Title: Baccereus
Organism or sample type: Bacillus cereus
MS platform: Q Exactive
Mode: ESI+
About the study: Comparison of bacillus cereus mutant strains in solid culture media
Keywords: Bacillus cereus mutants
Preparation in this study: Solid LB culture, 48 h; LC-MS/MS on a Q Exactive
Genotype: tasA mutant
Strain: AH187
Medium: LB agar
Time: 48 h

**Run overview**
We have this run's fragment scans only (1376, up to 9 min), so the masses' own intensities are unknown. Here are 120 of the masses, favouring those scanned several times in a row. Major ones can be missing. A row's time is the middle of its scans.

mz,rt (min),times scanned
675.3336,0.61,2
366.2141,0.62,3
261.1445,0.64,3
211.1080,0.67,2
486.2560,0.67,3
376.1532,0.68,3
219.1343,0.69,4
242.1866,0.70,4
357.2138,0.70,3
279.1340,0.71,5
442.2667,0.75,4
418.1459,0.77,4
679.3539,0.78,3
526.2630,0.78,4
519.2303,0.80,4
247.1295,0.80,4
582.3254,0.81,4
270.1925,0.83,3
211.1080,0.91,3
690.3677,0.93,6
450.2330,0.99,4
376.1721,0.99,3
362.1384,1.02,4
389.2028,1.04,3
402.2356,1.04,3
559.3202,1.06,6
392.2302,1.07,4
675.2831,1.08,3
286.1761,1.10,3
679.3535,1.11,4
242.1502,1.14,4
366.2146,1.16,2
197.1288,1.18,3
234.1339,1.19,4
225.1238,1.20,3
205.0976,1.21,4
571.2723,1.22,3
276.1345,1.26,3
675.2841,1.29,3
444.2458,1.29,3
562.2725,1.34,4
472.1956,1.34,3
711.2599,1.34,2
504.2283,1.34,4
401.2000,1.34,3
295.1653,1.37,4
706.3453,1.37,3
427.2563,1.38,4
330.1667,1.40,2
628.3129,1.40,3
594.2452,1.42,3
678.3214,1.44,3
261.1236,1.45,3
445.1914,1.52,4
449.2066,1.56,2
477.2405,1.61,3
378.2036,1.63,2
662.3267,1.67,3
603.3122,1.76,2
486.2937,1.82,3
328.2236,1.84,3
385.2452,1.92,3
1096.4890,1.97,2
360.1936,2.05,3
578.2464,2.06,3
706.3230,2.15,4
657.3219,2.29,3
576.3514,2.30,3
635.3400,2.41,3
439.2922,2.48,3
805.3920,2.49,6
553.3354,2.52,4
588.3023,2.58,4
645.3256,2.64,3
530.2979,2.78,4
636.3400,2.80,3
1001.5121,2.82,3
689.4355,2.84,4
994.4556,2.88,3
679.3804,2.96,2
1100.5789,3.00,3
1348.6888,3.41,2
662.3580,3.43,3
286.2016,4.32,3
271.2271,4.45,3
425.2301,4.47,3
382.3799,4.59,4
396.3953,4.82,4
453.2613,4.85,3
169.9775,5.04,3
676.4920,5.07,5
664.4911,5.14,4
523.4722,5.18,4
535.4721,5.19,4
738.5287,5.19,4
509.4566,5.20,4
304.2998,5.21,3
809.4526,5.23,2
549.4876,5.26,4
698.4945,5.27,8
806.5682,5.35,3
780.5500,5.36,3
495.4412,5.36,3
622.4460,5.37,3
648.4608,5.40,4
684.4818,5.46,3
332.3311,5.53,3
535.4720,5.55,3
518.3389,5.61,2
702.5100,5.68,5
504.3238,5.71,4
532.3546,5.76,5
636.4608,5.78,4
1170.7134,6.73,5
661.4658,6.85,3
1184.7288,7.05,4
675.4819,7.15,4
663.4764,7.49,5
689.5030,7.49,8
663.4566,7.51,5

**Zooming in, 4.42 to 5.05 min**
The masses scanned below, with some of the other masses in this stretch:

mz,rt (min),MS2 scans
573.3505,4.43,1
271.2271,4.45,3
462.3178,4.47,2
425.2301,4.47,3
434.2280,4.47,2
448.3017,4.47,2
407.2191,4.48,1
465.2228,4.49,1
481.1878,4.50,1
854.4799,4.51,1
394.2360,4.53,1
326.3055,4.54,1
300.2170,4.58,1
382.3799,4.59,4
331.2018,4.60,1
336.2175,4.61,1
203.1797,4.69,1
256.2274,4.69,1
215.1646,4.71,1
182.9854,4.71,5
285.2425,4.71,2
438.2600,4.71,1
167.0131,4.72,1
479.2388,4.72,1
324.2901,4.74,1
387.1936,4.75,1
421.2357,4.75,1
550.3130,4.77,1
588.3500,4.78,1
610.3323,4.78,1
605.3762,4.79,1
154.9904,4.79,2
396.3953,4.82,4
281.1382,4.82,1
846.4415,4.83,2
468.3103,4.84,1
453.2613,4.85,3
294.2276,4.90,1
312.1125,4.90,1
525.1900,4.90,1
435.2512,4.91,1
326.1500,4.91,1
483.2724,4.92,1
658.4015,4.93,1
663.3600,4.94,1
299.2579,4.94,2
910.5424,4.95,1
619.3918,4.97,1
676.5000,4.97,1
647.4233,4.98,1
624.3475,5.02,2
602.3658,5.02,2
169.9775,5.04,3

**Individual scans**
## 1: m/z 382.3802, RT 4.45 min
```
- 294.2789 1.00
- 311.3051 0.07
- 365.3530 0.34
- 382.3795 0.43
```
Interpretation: Likely formula C23H47N3O ([M+H]+, ion C23H48N3O+). Likely class: Carboximidic acids and derivatives.
Fragment ions: 382.3795 C23H48N3O+ (precursor); 365.3530 C23H45N2O+; 311.3051 C19H39N2O+; 294.2789 C19H36NO+

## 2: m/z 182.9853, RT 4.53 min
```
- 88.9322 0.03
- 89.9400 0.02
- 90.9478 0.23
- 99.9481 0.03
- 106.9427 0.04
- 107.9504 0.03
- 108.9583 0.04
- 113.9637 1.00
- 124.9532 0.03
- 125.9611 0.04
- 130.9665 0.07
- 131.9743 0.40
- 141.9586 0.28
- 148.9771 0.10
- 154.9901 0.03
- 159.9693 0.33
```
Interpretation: Probably not a sample metabolite as such: iron adduct ion, FeC5H7N2O2+.

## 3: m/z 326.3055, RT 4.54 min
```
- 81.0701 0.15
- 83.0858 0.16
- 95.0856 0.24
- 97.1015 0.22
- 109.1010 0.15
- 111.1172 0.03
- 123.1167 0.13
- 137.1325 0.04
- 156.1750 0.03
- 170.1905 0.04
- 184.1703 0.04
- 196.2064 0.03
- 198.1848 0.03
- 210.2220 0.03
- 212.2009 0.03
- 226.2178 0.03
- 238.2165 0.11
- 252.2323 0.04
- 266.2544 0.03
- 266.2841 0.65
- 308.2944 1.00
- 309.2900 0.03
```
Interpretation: Composition C20H40NO2+; not identified further.
Fragment ions: 308.2944 C20H38NO+; 266.2841 C18H36N+; 238.2165 C15H28NO+; 170.1905 C11H24N+; 123.1167 C9H15+; 109.1010 C8H13+; 97.1015 C7H13+; 95.0856 C7H11+; 83.0858 C6H11+; 81.0701 C6H9+

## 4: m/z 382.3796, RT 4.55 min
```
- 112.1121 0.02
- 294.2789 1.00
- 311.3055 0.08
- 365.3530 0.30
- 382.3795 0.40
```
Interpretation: Likely formula C23H47N3O ([M+H]+, ion C23H48N3O+). Likely class: Carboximidic acids and derivatives.
Fragment ions: 382.3795 C23H48N3O+ (precursor); 365.3530 C23H45N2O+; 311.3055 C19H39N2O+; 294.2789 C19H36NO+

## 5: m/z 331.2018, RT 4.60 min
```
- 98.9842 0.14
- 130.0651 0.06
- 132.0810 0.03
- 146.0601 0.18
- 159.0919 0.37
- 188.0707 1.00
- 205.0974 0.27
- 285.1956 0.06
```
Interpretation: Level 2: Trp-C8:0 | C19H26N2O3 | [M+H]+ | CCCCCCCC(=O)NC(Cc1c[nH]c2ccccc12)C(=O)O.
Fragment ions: 285.1956 C18H25N2O+; 205.0974 C11H13N2O2+ from *NC(Cc1c[nH]c2ccccc12)C(=O)O; 188.0707 C11H10NO2+ from *C(Cc1c[nH]c2ccccc12)C(=O)O; 159.0919 C10H11N2+ tryptophan immonium; 146.0601 C9H8NO+; 132.0810 C9H10N+ from *Cc1c[nH]c2ccccc12; 130.0651 C9H8N+ indolylmethyl (quinolinium)

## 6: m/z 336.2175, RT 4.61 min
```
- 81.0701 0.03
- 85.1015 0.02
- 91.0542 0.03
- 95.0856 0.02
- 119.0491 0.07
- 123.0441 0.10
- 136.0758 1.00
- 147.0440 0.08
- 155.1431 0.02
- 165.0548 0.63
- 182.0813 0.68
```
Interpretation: C10:0 N-Acyl Tyrosine, C19H29NO4, [M+H]+, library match (level 2). SMILES CCCCCCCCCC(=O)NC(Cc1ccc(O)cc1)C(=O)O No standard was run, so an isomer is possible. Compound class: Organic acids and derivatives > Carboxylic acids and derivatives.
Fragment ions: 182.0813 C9H12NO3+ from *NC(Cc1ccc(O)cc1)C(=O)O; 165.0548 C9H9O3+ from *C(Cc1ccc(O)cc1)C(=O)O; 155.1431 C10H19O+ from *C(=O)CCCCCCCCC; 147.0440 C9H7O2+; 136.0758 C8H10NO+ tyrosine immonium; 123.0441 C7H7O2+; 119.0491 C8H7O+; 95.0856 C7H11+; 91.0542 C7H7+ benzyl/tropylium; 85.1015 C6H13+ from *CCCCCC; 81.0701 C6H9+

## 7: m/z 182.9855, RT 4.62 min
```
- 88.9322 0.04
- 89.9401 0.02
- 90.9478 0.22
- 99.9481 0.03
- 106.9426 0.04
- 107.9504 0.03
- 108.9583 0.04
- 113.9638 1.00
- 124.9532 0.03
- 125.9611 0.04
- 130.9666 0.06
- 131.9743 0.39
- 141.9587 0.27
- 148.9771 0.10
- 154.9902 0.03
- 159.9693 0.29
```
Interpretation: Reads as inorganic or metal-containing ion.

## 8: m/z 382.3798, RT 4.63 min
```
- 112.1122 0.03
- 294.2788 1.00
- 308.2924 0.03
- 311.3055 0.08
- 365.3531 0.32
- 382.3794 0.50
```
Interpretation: Likely formula C23H47N3O ([M+H]+, ion C23H48N3O+). Likely class: Carboximidic acids and derivatives.
Fragment ions: 382.3794 C23H48N3O+ (precursor); 365.3531 C23H45N2O+; 311.3055 C19H39N2O+; 294.2788 C19H36NO+

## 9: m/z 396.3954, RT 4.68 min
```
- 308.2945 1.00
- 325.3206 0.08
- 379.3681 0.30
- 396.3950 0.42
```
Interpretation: Likely formula C24H49N3O ([M+H]+, ion C24H50N3O+). Likely class: Carboximidic acids and derivatives.
Fragment ions: 396.3950 C24H50N3O+ (precursor); 379.3681 C24H47N2O+; 325.3206 C20H41N2O+; 308.2945 C20H38NO+

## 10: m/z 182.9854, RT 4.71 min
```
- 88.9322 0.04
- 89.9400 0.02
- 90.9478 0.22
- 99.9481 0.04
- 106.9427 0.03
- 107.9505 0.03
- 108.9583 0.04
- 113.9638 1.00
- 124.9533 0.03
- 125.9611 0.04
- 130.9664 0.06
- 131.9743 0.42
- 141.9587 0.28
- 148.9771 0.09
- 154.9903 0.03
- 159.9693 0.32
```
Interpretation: Reads as inorganic or metal-containing ion.

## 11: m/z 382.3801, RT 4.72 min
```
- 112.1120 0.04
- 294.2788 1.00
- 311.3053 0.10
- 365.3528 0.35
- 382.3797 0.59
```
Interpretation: Likely formula C23H47N3O ([M+H]+, ion C23H48N3O+). Likely class: Carboximidic acids and derivatives.
Fragment ions: 382.3797 C23H48N3O+ (precursor); 365.3528 C23H45N2O+; 311.3053 C19H39N2O+; 294.2788 C19H36NO+

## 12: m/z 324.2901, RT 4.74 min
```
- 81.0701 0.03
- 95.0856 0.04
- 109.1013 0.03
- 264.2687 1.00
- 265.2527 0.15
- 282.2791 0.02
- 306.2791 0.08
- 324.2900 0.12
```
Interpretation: Composition C20H38NO2+; not identified further. Likely class: Sphingolipids.
Fragment ions: 324.2900 C20H38NO2+ (precursor); 306.2791 C20H36NO+; 265.2527 C18H33O+; 264.2687 C18H34N+

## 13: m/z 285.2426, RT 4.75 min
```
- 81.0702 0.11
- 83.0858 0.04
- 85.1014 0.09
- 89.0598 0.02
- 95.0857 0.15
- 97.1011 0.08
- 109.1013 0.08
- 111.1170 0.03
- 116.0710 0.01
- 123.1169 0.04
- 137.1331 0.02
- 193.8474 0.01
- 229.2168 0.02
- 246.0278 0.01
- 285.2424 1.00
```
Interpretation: Composition C17H33O3+; not identified further.
Fragment ions: 285.2424 C17H33O3+ (precursor); 229.2168 C14H29O2+; 137.1331 C10H17+; 123.1169 C9H15+; 111.1170 C8H15+; 109.1013 C8H13+; 97.1011 C7H13+; 95.0857 C7H11+; 85.1014 C6H13+; 83.0858 C6H11+; 81.0702 C6H9+

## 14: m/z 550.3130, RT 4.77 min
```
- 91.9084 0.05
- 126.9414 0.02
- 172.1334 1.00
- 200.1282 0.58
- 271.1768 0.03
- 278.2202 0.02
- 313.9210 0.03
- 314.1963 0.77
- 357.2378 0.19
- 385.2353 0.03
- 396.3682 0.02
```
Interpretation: Likely formula C28H43N3O8 ([M+H]+, ion C28H44N3O8+).
Fragment ions: 357.2378 C18H33N2O5+; 314.1963 C16H28NO5+; 200.1282 C10H18NO3+; 172.1334 C9H18NO2+

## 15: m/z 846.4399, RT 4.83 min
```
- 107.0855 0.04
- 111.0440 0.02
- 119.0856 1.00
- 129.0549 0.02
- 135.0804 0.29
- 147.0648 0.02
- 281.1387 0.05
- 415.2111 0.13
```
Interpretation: Small ions: 135.0804 C9H11O+, 119.0856 C9H11+. Formula: undetermined. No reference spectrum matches.

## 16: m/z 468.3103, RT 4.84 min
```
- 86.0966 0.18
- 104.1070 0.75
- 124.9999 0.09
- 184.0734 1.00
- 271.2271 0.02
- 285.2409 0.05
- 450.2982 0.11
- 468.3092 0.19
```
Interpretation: Level 3: LPC 14:0 | C22H46NO7P | [M+H]+. The spectrum gives chain length, not branching or attachment site.
Fragment ions: 468.3092 C22H47NO7P+ (precursor); 450.2982 C22H45NO6P+; 184.0734 C5H15NO4P+; 124.9999 C2H6O4P+; 104.1070 C5H14NO+; 86.0966 C5H12N+

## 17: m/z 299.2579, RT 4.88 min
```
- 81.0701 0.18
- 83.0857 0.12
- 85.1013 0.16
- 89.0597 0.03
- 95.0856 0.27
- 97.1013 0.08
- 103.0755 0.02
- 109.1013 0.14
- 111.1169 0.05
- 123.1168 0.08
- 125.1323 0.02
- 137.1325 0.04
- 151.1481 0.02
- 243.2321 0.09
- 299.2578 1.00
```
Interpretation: Composition C18H35O3+; not identified further.
Fragment ions: 299.2578 C18H35O3+ (precursor); 243.2321 C15H31O2+; 151.1481 C11H19+; 137.1325 C10H17+; 125.1323 C9H17+; 123.1168 C9H15+; 111.1169 C8H15+; 109.1013 C8H13+; 103.0755 C5H11O2+; 97.1013 C7H13+; 95.0856 C7H11+; 85.1013 C6H13+; 83.0857 C6H11+; 81.0701 C6H9+

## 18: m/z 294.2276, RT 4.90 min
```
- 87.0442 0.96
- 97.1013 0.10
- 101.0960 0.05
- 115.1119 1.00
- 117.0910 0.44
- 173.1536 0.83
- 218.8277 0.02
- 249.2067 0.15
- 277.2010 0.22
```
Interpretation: Likely formula C14H28O5 ([M+NH4]+, ion C14H32NO5+).
Fragment ions: 277.2010 C14H29O5+; 249.2067 C13H29O4+; 173.1536 C10H21O2+; 117.0910 C6H13O2+; 115.1119 C7H15O+; 101.0960 C6H13O+; 97.1013 C7H13+; 87.0442 C4H7O2+
Possible structures for C14H28O5 [M+NH4]+ (probability): 9% 2-[2-(2-butoxypropoxy)propoxy]propyl formate, CCCCOC(C)COC(C)COC(C)COC=O; 7% CCCCOCC(C)OCC(C)OCC(C)OC=O (in silico); 3% CCCCOCCCOCCCOCCCOC=O (in silico); 3% 2-[2-(2-butan-2-yloxypropoxy)propoxy]propyl formate, CCC(C)OC(C)COC(C)COC(C)COC=O; 78% none of these

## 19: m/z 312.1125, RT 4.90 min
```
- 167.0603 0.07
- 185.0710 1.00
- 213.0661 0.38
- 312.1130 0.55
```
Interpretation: Likely formula C20H13N3O ([M+H]+, ion C20H14N3O+).
Fragment ions: 312.1130 C20H14N3O+ (precursor); 185.0710 C11H9N2O+; 167.0603 C11H7N2+
Possible structures for C20H13N3O [M+H]+ (probability): 16% (1H-Indol-3-yl)(9H-pyrido[3,4-b]indol-1-yl)methanone, O=C(c1c[nH]c2ccccc12)c1nccc2c1[nH]c1ccccc12; 10% Marinoquinoline F, O=C(c1c[nH]c2ccccc12)c1nc2ccccc2c2cc[nH]c12; 74% none of these

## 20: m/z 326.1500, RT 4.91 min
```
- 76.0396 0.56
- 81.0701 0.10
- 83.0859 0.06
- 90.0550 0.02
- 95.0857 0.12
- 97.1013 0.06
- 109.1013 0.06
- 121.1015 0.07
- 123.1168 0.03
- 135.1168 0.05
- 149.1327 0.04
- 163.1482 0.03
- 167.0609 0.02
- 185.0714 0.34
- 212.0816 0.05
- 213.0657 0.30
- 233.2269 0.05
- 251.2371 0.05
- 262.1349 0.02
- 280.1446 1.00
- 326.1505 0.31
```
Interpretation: Likely formula C18H19N3O3 ([M+H]+, ion C18H20N3O3+).
Fragment ions: 326.1505 C18H20N3O3+ (precursor); 280.1446 C17H18N3O+; 213.0657 C12H9N2O2+; 212.0816 C12H10N3O+; 185.0714 C11H9N2O+; 135.1168 C10H15+; 121.1015 C9H13+; 109.1013 C8H13+; 97.1013 C7H13+; 95.0857 C7H11+; 83.0859 C6H11+; 81.0701 C6H9+; 76.0396 C2H6NO2+

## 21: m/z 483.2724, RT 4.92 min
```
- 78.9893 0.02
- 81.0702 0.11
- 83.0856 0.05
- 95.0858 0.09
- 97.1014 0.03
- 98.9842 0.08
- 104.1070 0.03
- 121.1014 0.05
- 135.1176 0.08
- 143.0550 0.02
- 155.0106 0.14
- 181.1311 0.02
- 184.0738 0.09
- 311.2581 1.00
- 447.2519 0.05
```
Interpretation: Likely formula C22H43O9P ([M+H]+, ion C22H44O9P+). Likely class: Glycerophospholipids.
Fragment ions: 447.2519 C22H40O7P+; 311.2581 C19H35O3+; 155.0106 C3H8O5P+; 135.1176 C10H15+; 121.1014 C9H13+; 98.9842 H4O4P+; 95.0858 C7H11+; 83.0856 C6H11+; 81.0702 C6H9+

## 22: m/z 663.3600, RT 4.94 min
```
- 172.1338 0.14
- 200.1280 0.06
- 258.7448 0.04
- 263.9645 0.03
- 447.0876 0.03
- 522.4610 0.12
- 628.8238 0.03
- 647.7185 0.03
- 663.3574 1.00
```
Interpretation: Tentative composition C30H56NaO14+. Another ion of the same compound would help confirm this.

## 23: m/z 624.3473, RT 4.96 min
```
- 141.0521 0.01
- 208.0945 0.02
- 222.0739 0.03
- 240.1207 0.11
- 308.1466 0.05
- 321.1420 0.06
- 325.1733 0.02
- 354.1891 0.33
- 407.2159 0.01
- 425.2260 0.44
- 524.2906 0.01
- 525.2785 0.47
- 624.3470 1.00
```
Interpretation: Likely formula C29H51N3O10 ([M+Na]+, ion C29H51N3NaO10+). Likely class: Peptidomimetics.
Fragment ions: 624.3470 C29H51N3NaO10+ (precursor); 525.2785 C24H42N2NaO9+; 425.2260 C19H34N2NaO7+; 354.1891 C16H29NNaO6+; 321.1420 C14H22N2NaO5+; 240.1207 C10H19NNaO4+; 222.0739 C9H13NNaO4+; 208.0945 C9H15NNaO3+

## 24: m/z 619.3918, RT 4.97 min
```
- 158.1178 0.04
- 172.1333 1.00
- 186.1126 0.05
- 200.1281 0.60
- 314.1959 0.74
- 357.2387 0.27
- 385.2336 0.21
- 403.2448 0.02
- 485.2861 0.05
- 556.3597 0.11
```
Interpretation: Comes out with scan 23, and together they fit one molecule, C29H51N3O10, as [M+Na]+ there and [M+NH4]+ here. That would make the ion C29H55N4O10+.
Fragment ions: 556.3597 C28H50N3O8+; 485.2861 C24H41N2O8+; 385.2336 C19H33N2O6+; 357.2387 C18H33N2O5+; 314.1959 C16H28NO5+; 200.1281 C10H18NO3+; 186.1126 C9H16NO3+; 172.1333 C9H18NO2+; 158.1178 C8H16NO2+

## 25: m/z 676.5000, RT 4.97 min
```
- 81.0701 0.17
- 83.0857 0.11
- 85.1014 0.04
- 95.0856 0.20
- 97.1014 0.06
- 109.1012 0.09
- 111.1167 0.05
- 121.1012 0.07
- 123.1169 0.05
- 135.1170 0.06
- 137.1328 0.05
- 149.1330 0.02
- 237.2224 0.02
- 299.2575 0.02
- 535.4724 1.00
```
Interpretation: Ranked ion formulas (unconfirmed): C36H70NO10+ 0.68. If right, neutral C36H66O10, [M+NH4]+. Assuming C36H70NO10+: fragment formulas: 535.4724 C34H63O4+, 137.1328 C10H17+, 135.1170 C10H15+, 123.1169 C9H15+, 121.1012 C9H13+, 111.1167 C8H15+, 109.1012 C8H13+, 97.1014 C7H13+, 95.0856 C7H11+, 85.1014 C6H13+, 83.0857 C6H11+, 81.0701 C6H9+. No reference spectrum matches.

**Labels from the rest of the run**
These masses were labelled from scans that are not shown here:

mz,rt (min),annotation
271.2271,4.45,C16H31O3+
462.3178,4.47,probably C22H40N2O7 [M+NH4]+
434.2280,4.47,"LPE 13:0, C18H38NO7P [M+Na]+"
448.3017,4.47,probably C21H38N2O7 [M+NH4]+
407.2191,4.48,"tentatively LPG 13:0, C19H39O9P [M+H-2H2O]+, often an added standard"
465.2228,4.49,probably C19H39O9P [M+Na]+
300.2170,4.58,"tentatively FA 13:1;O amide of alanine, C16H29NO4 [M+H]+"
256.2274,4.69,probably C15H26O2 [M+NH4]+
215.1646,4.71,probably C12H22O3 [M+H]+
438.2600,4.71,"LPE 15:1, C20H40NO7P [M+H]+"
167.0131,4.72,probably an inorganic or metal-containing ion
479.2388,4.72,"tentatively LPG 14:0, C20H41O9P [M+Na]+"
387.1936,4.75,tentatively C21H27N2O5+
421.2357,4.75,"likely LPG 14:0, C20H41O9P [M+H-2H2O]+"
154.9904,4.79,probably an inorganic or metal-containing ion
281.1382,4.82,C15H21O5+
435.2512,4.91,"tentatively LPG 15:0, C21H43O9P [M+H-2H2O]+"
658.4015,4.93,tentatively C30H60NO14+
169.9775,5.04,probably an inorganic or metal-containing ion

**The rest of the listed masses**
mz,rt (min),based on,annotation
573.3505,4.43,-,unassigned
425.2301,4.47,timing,"probably [M+H-H2O]+ of the molecule that gives 407.2191 (tentatively LPG 13:0), often an added standard"
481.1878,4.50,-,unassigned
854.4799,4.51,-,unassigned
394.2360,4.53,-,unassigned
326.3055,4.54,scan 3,C20H40NO2+
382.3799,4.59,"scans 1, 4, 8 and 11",probably C23H47N3O [M+H]+
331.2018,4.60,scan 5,"putatively Trp-C8:0, C19H26N2O3 [M+H]+"
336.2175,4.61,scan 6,"putatively C10:0 N-Acyl Tyrosine, C19H29NO4 [M+H]+"
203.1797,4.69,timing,probably [M+H-2H2O]+ of the molecule that gives 256.2274 (C15H26O2)
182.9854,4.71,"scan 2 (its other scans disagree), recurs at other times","probably an iron adduct ion (perhaps background, or a peak's tail)"
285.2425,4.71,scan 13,C17H33O3+
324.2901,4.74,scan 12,C20H38NO2+
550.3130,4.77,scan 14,probably C28H43N3O8 [M+H]+
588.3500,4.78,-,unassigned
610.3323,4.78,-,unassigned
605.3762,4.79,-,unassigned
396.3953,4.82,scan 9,probably C24H49N3O [M+H]+
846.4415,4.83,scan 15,unassigned
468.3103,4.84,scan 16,"LPC 14:0, C22H46NO7P [M+H]+"
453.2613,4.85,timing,probably [M+H-H2O]+ of the molecule that gives 435.2512 (tentatively LPG 15:0)
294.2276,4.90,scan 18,probably C14H28O5 [M+NH4]+
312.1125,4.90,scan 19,probably C20H13N3O [M+H]+
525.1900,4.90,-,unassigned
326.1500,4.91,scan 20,probably C18H19N3O3 [M+H]+
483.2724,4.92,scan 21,probably C22H43O9P [M+H]+
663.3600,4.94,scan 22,tentatively C30H56NaO14+
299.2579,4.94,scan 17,C18H35O3+
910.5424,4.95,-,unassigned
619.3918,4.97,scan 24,probably C29H51N3O10 [M+NH4]+
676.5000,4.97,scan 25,unassigned
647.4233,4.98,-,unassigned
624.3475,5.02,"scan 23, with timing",probably [M+Na]+ of the molecule that gives 619.3918 (C29H51N3O10)
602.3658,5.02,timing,probably [M+H]+ of the molecule that gives 619.3918 (C29H51N3O10)

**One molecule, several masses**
- At 4.48 min, 2 masses probably come from one molecule, tentatively LPG 13:0 (C19H39O9P), often an added standard: 407.2191 [M+H-2H2O]+ and 425.2301 [M+H-H2O]+.
- At 4.69 min, 2 masses probably come from one molecule, C15H26O2: 256.2274 [M+NH4]+ and 203.1797 [M+H-2H2O]+.
- At 4.91 min, 2 masses probably come from one molecule, tentatively LPG 15:0 (C21H43O9P): 435.2512 [M+H-2H2O]+ and 453.2613 [M+H-H2O]+.
- At 4.97 min, 3 masses probably come from one molecule, C29H51N3O10: 619.3918 [M+NH4]+, 602.3658 [M+H]+ and 624.3475 [M+Na]+.